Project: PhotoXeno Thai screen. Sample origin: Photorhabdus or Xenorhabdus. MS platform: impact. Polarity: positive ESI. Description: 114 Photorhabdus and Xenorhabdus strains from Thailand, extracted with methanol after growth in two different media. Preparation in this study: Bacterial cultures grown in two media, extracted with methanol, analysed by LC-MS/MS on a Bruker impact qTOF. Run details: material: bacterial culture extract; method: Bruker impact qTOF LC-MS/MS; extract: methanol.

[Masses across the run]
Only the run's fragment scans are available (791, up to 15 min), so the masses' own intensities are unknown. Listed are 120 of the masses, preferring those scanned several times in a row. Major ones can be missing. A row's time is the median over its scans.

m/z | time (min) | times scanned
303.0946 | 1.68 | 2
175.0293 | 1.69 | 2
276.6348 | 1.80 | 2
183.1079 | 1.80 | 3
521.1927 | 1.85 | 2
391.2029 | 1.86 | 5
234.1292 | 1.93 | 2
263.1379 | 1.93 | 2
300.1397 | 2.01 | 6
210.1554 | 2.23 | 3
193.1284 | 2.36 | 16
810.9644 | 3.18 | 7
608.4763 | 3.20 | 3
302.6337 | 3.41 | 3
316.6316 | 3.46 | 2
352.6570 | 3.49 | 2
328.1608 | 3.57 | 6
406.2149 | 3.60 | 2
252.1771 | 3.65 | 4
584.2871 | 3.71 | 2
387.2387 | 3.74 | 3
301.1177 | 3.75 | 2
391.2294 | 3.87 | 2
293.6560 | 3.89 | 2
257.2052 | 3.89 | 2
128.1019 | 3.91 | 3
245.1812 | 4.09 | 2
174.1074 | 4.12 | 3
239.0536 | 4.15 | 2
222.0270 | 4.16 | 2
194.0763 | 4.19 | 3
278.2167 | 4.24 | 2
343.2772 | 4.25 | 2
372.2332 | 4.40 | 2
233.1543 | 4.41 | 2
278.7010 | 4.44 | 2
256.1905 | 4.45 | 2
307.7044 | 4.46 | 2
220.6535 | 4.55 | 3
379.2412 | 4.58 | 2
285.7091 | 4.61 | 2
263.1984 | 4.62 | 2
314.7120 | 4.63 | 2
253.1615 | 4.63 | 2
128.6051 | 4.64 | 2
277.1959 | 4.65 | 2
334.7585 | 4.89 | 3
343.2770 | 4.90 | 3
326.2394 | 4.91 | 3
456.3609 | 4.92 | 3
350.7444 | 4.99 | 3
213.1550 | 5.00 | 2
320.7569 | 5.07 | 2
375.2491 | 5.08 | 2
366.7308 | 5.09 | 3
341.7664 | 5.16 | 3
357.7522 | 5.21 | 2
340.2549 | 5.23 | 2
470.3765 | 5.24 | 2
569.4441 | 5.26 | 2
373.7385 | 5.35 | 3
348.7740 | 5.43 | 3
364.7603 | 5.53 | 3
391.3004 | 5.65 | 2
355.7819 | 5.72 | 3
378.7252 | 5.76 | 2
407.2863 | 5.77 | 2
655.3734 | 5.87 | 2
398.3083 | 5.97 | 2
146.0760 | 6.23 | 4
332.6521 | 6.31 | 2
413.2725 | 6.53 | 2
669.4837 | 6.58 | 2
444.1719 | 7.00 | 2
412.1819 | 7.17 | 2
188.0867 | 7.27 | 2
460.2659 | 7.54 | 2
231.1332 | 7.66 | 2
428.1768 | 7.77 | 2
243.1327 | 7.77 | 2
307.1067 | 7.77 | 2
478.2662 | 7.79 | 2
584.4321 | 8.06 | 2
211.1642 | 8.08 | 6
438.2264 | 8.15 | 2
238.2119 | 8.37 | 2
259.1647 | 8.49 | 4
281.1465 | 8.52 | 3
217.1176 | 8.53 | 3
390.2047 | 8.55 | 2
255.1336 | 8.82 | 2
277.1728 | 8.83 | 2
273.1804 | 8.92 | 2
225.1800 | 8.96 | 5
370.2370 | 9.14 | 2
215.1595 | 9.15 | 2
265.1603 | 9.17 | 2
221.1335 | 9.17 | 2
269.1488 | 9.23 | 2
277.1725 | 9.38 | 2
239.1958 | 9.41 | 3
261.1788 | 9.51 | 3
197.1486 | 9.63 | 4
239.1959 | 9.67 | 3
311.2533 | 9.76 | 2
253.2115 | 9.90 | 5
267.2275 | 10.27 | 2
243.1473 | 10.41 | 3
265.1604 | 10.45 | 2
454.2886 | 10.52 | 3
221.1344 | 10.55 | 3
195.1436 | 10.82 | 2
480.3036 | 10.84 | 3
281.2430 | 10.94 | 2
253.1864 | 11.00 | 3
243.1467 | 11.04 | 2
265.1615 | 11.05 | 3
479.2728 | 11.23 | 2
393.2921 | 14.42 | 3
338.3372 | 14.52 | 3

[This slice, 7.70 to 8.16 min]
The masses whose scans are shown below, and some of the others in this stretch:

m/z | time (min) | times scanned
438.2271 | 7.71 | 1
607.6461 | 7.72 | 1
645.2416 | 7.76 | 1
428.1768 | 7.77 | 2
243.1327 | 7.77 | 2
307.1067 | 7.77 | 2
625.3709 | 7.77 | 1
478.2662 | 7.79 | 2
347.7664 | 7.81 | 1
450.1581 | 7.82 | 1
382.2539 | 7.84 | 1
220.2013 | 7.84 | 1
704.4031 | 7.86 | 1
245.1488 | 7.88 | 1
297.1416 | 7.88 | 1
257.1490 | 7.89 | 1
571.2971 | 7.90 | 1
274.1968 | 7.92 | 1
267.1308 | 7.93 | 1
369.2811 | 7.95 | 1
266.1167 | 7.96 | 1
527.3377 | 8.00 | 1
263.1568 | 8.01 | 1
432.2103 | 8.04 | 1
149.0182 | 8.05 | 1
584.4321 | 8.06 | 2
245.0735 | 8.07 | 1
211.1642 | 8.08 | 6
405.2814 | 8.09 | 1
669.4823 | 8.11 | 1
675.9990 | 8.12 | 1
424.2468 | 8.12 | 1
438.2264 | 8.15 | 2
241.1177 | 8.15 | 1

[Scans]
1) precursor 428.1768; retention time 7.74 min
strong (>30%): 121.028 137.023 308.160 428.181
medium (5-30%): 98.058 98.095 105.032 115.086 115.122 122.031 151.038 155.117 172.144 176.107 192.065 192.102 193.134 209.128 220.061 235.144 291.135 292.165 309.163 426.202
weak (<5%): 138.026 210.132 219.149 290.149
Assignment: Likely formula C22H25N3O6 ([M+H]+, ion C22H26N3O6+). Likely class: Benzene and substituted derivatives.
Candidates for C22H25N3O6 [M+H]+, with the chance of each: 20% CC1OC(c2cccc(O)c2O)=NC1C(=O)NCCCCNC(=O)c1ccccc1O (in silico); 80% other
Peaks: 98.058 C5H8NO+; 98.095 C6H12N+; 105.032 C7H5O+; 115.086 C5H11N2O+; 115.122 C6H15N2+; 121.028 C7H5O2+; 137.023 C7H5O3+; 151.038 C8H7O3+; 155.117 C8H15N2O+; 172.144 C8H18N3O+; 176.107 C11H14NO+; 192.065 C10H10NO3+; 192.102 C11H14NO2+; 193.134 C11H17N2O+; 209.128 C11H17N2O2+; 220.061 C11H10NO4+; 428.181 precursor

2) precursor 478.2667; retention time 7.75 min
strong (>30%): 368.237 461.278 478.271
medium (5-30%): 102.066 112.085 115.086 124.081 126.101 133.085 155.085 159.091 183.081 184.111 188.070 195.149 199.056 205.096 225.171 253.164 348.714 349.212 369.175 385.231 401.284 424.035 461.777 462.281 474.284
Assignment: Low-mass fragments fit 115.086 C5H11N2O+. No formula scored well. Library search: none.

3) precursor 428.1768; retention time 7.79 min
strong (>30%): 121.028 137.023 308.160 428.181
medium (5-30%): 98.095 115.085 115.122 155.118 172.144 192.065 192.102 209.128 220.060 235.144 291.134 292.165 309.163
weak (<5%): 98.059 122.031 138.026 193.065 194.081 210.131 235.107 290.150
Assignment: Likely formula C22H25N3O6 ([M+H]+, ion C22H26N3O6+).
Candidates for C22H25N3O6 [M+H]+, with the chance of each: 20% CC1OC(c2cccc(O)c2O)=NC1C(=O)NCCCCNC(=O)c1ccccc1O (in silico); 80% other
Peaks: 98.095 C6H12N+; 115.085 C5H11N2O+; 115.122 C6H15N2+; 121.028 C7H5O2+; 137.023 C7H5O3+; 155.118 C8H15N2O+; 172.144 C8H18N3O+; 192.065 C10H10NO3+; 192.102 C11H14NO2+; 209.128 C11H17N2O2+; 220.060 C11H10NO4+; 235.144 C13H19N2O2+; 428.181 precursor

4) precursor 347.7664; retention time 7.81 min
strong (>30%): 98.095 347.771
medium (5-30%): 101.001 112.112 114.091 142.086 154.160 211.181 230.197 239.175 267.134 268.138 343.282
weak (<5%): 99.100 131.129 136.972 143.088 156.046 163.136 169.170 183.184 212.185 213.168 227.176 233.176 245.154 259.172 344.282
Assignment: Low-mass fragments fit 131.129 C5H15N4+, 112.112 C7H14N+, 98.095 C6H12N+. No formula scored well. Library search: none.

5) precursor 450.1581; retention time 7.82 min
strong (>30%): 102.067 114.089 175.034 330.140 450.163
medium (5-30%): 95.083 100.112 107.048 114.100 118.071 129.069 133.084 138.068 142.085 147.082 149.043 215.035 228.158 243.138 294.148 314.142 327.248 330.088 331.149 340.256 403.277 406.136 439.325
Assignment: Elutes with scan 1, and together they fit one molecule, C22H25N3O6, as [M+H]+ there and [M+Na]+ here. So this ion is probably C22H25N3NaO6+.
Peaks: 100.112 C6H14N+; 114.089 C6H12NO+; 114.100 C5H12N3+; 129.069 C10H9+; 149.043 C5H9O5+; 243.138 C16H19O2+; 330.088 C19H12N3O3+; 450.163 precursor

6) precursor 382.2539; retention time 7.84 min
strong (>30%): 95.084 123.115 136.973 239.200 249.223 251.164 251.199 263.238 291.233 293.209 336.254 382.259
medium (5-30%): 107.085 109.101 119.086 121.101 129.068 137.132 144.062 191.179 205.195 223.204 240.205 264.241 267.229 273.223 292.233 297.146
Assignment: Likely formula C19H37NO5 ([M+Na]+, ion C19H37NNaO5+). Another ion of the same compound would help confirm this.
Peaks: 107.085 C8H11+; 109.101 C8H13+; 119.086 C9H11+; 121.101 C9H13+; 137.132 C10H17+; 144.062 C4H11NNaO3+; 191.179 C14H23+; 205.195 C15H25+; 239.200 C15H27O2+; 249.223 C17H29O+; 263.238 C18H31O+; 291.233 C19H31O2+; 382.259 precursor

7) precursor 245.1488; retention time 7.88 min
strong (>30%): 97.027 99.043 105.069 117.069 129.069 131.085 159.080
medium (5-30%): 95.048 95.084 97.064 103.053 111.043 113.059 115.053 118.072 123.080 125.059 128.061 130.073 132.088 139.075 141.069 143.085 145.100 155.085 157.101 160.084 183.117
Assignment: Candidate ion formulas, none certain: C11H21N2O4+ 0.27. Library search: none.

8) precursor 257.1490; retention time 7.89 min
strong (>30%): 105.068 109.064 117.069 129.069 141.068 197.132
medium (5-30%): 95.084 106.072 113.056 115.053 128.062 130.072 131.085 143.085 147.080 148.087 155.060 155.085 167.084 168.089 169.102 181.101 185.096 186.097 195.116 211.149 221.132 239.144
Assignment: Candidate ion formulas, none certain: C17H21O2+ 0.41. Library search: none.

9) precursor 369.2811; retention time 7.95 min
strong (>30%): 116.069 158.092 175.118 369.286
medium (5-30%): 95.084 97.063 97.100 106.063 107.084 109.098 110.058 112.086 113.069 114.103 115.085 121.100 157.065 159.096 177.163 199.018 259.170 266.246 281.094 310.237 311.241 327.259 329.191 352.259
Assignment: Likely formula C19H36N4O3 ([M+H]+, ion C19H37N4O3+).
Peaks: 95.084 C7H11+; 97.100 C7H13+; 107.084 C8H11+; 110.058 C6H8NO+; 112.086 C5H10N3+; 113.069 C5H9N2O+; 114.103 C5H12N3+; 115.085 C5H11N2O+; 116.069 C5H10NO2+; 121.100 C9H13+; 157.065 C11H9O+; 158.092 C6H12N3O2+; 175.118 C6H15N4O2+; 177.163 C13H21+; 266.246 C17H32NO+; 310.237 C18H32NO3+ (CH5N3 lost); 327.259 C18H35N2O3+ (CH2N2 lost); 352.259 C19H34N3O3+ (NH3 lost); 369.286 precursor

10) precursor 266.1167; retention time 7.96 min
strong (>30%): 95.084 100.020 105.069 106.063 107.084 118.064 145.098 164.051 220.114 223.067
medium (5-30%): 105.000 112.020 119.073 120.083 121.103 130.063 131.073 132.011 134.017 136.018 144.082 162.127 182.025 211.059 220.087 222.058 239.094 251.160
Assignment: The ion is C17H16NO2+. This scan alone may not settle the call.

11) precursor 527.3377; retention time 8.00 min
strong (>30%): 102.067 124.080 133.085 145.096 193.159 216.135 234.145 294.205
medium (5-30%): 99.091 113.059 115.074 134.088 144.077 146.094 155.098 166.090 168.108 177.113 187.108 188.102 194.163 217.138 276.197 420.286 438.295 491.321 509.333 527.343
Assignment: Mass differences fit 2 H2O to 491.321. Low-mass fragments fit 99.091 C5H11N2+. No formula scored well. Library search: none.

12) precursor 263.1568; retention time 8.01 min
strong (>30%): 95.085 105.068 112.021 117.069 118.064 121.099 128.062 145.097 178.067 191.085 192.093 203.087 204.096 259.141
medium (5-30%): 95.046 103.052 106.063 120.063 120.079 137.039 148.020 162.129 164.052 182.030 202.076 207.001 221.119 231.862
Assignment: Low-mass fragments fit 120.063 C4H10NO3+. No formula scored well. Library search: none.

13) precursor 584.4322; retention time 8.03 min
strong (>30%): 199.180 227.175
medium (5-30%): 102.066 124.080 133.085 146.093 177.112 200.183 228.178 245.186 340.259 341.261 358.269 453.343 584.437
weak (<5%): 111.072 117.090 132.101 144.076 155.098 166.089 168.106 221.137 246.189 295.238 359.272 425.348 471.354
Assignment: Tentatively CC(C)CC(N)C(=O)NC(CC(C)C)C(=O)NC(CC(C)C)C(=O)NC(CC(C)C)C(=O)NC(CC(C)C)C(=O)O or a related isomer (C30H57N5O6, [M+H]+).
Candidates for C30H57N5O6 [M+H]+, with the chance of each: 33% CC(C)CC(N)C(=O)NC(CC(C)C)C(=O)NC(CC(C)C)C(=O)NC(CC(C)C)C(=O)NC(CC(C)C)C(=O)O; 3% CCC(C)C(NC(=O)C(CC(C)C)NC(=O)C(NC(=O)C(CC(C)C)NC(=O)C(N)CC(C)C)C(C)CC)C(=O)O; 64% other
Peaks: 102.066 C3H8N3O+; 144.076 C5H10N3O2+; 199.180 C11H23N2O+; 227.175 C12H23N2O2+; 340.259 C18H34N3O3+; 358.269 C18H36N3O4+; 584.437 precursor

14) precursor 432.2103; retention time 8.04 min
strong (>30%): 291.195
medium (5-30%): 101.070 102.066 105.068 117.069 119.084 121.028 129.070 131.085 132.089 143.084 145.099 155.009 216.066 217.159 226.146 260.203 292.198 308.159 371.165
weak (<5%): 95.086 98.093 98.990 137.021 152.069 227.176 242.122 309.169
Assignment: Fragments are those of a lysophosphatidylethanolamine. Mass fits LPE 15:4, C20H34NO7P, as [M+H]+.
Peaks: 95.086 C7H11+; 105.068 C8H9+; 117.069 C9H9+; 119.084 C9H11+; 121.028 C7H5O2+; 129.070 C10H9+; 131.085 C10H11+; 137.021 C7H5O3+; 143.084 C11H11+; 145.099 C11H13+; 152.069 C8H10NO2+; 155.009 C3H8O5P+; 216.066 C12H10NO3+; 217.159 C15H21O+; 227.176 C17H23+; 291.195 C18H27O3+; 308.159 C13H27NO5P+

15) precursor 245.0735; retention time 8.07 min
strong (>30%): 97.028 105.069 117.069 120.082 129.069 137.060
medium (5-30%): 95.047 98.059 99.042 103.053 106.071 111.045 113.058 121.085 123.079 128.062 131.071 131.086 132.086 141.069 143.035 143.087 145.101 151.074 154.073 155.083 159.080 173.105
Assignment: Candidate ion formulas, none certain: C10H11F2N2O3+ 0.14. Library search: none.

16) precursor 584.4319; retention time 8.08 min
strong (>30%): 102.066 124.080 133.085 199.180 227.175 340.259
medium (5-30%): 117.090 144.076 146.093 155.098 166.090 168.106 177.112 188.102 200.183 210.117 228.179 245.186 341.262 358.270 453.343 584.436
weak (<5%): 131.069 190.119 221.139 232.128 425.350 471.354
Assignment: Tentatively CC(C)CC(N)C(=O)NC(CC(C)C)C(=O)NC(CC(C)C)C(=O)NC(CC(C)C)C(=O)NC(CC(C)C)C(=O)O or a related isomer (C30H57N5O6, [M+H]+).
Candidates for C30H57N5O6 [M+H]+, with the chance of each: 33% CC(C)CC(N)C(=O)NC(CC(C)C)C(=O)NC(CC(C)C)C(=O)NC(CC(C)C)C(=O)NC(CC(C)C)C(=O)O; 3% CCC(C)C(NC(=O)C(CC(C)C)NC(=O)C(NC(=O)C(CC(C)C)NC(=O)C(N)CC(C)C)C(C)CC)C(=O)O; 64% other
Peaks: 102.066 C3H8N3O+; 117.090 C6H13O2+; 131.069 C6H11O3+; 144.076 C5H10N3O2+; 188.102 C7H14N3O3+; 199.180 C11H23N2O+; 210.117 C5H16N5O4+; 227.175 C12H23N2O2+; 232.128 C9H18N3O4+; 340.259 C18H34N3O3+; 358.270 C18H36N3O4+; 584.436 precursor

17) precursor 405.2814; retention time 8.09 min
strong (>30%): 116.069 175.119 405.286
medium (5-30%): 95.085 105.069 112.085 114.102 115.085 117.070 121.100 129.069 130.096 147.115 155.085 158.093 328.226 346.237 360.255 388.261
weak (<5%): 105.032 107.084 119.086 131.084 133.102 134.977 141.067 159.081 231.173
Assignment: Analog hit: FA 22:4 amide of arginine | [M+H]+ | delta -84.0939 | -C6H12. Likely C22H36N4O3, observed as [M+H]+. The scaffold is a hypothesis.
Peaks: 95.085 C7H11+; 105.069 C8H9+; 107.084 C8H11+; 112.085 C5H10N3+; 114.102 C5H12N3+; 115.085 C5H11N2O+; 116.069 C5H10NO2+; 117.070 C9H9+; 119.086 C9H11+; 121.100 C9H13+; 130.096 C5H12N3O+; 131.084 C10H11+; 133.102 C10H13+; 141.067 C6H9N2O2+; 147.115 C11H15+; 158.093 C6H12N3O2+; 175.119 C6H15N4O2+; 231.173 C16H23O+; 346.237 C21H32NO3+ (CH5N3 lost); 388.261 C22H34N3O3+ (NH3 lost); 405.286 precursor

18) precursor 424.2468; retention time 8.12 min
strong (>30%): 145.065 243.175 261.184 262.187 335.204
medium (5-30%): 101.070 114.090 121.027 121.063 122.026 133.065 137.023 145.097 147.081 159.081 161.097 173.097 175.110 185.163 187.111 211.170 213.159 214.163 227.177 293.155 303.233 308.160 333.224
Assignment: Low-mass fragments fit 101.070 C4H9N2O+. No formula scored well. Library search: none.

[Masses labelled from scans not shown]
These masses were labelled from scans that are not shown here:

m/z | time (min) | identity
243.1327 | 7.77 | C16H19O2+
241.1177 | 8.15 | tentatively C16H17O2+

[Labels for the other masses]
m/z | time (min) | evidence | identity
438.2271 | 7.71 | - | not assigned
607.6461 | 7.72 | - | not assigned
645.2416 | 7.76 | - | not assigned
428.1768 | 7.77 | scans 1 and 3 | probably C22H25N3O6 [M+H]+
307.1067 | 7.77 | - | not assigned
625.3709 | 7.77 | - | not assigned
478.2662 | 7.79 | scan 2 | not assigned
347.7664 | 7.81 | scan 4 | not assigned
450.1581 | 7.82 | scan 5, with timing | probably [M+Na]+ of the molecule that gives 428.1768 (C22H25N3O6)
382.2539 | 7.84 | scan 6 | probably C19H37NO5 [M+Na]+
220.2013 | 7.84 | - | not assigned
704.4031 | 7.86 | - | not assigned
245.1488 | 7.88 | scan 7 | not assigned
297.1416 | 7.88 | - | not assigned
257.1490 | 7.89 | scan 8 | not assigned
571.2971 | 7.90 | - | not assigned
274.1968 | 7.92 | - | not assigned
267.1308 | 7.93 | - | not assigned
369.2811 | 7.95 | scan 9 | probably C19H36N4O3 [M+H]+
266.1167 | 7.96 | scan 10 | probably C17H16NO2+
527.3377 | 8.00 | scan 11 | not assigned
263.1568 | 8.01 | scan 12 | not assigned
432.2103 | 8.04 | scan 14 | LPE 15:4, C20H34NO7P [M+H]+
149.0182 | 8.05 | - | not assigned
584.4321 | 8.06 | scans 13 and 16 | tentatively CC(C)CC(N)C(=O)NC(CC(C)C)C(=O)NC(CC(C)C)C(=O)NC(CC(C)C)C(=O)NC(CC(C)C)C(=O)O or an isomer, C30H57N5O6 [M+H]+
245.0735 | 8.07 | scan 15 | not assigned
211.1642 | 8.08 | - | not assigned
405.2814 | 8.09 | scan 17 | probably C22H36N4O3 [M+H]+
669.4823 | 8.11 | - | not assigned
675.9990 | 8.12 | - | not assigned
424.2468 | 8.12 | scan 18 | not assigned
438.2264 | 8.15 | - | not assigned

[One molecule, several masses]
- At 7.77 min, 2 masses probably come from one molecule, C22H25N3O6: 428.1768 [M+H]+ and 450.1581 [M+Na]+.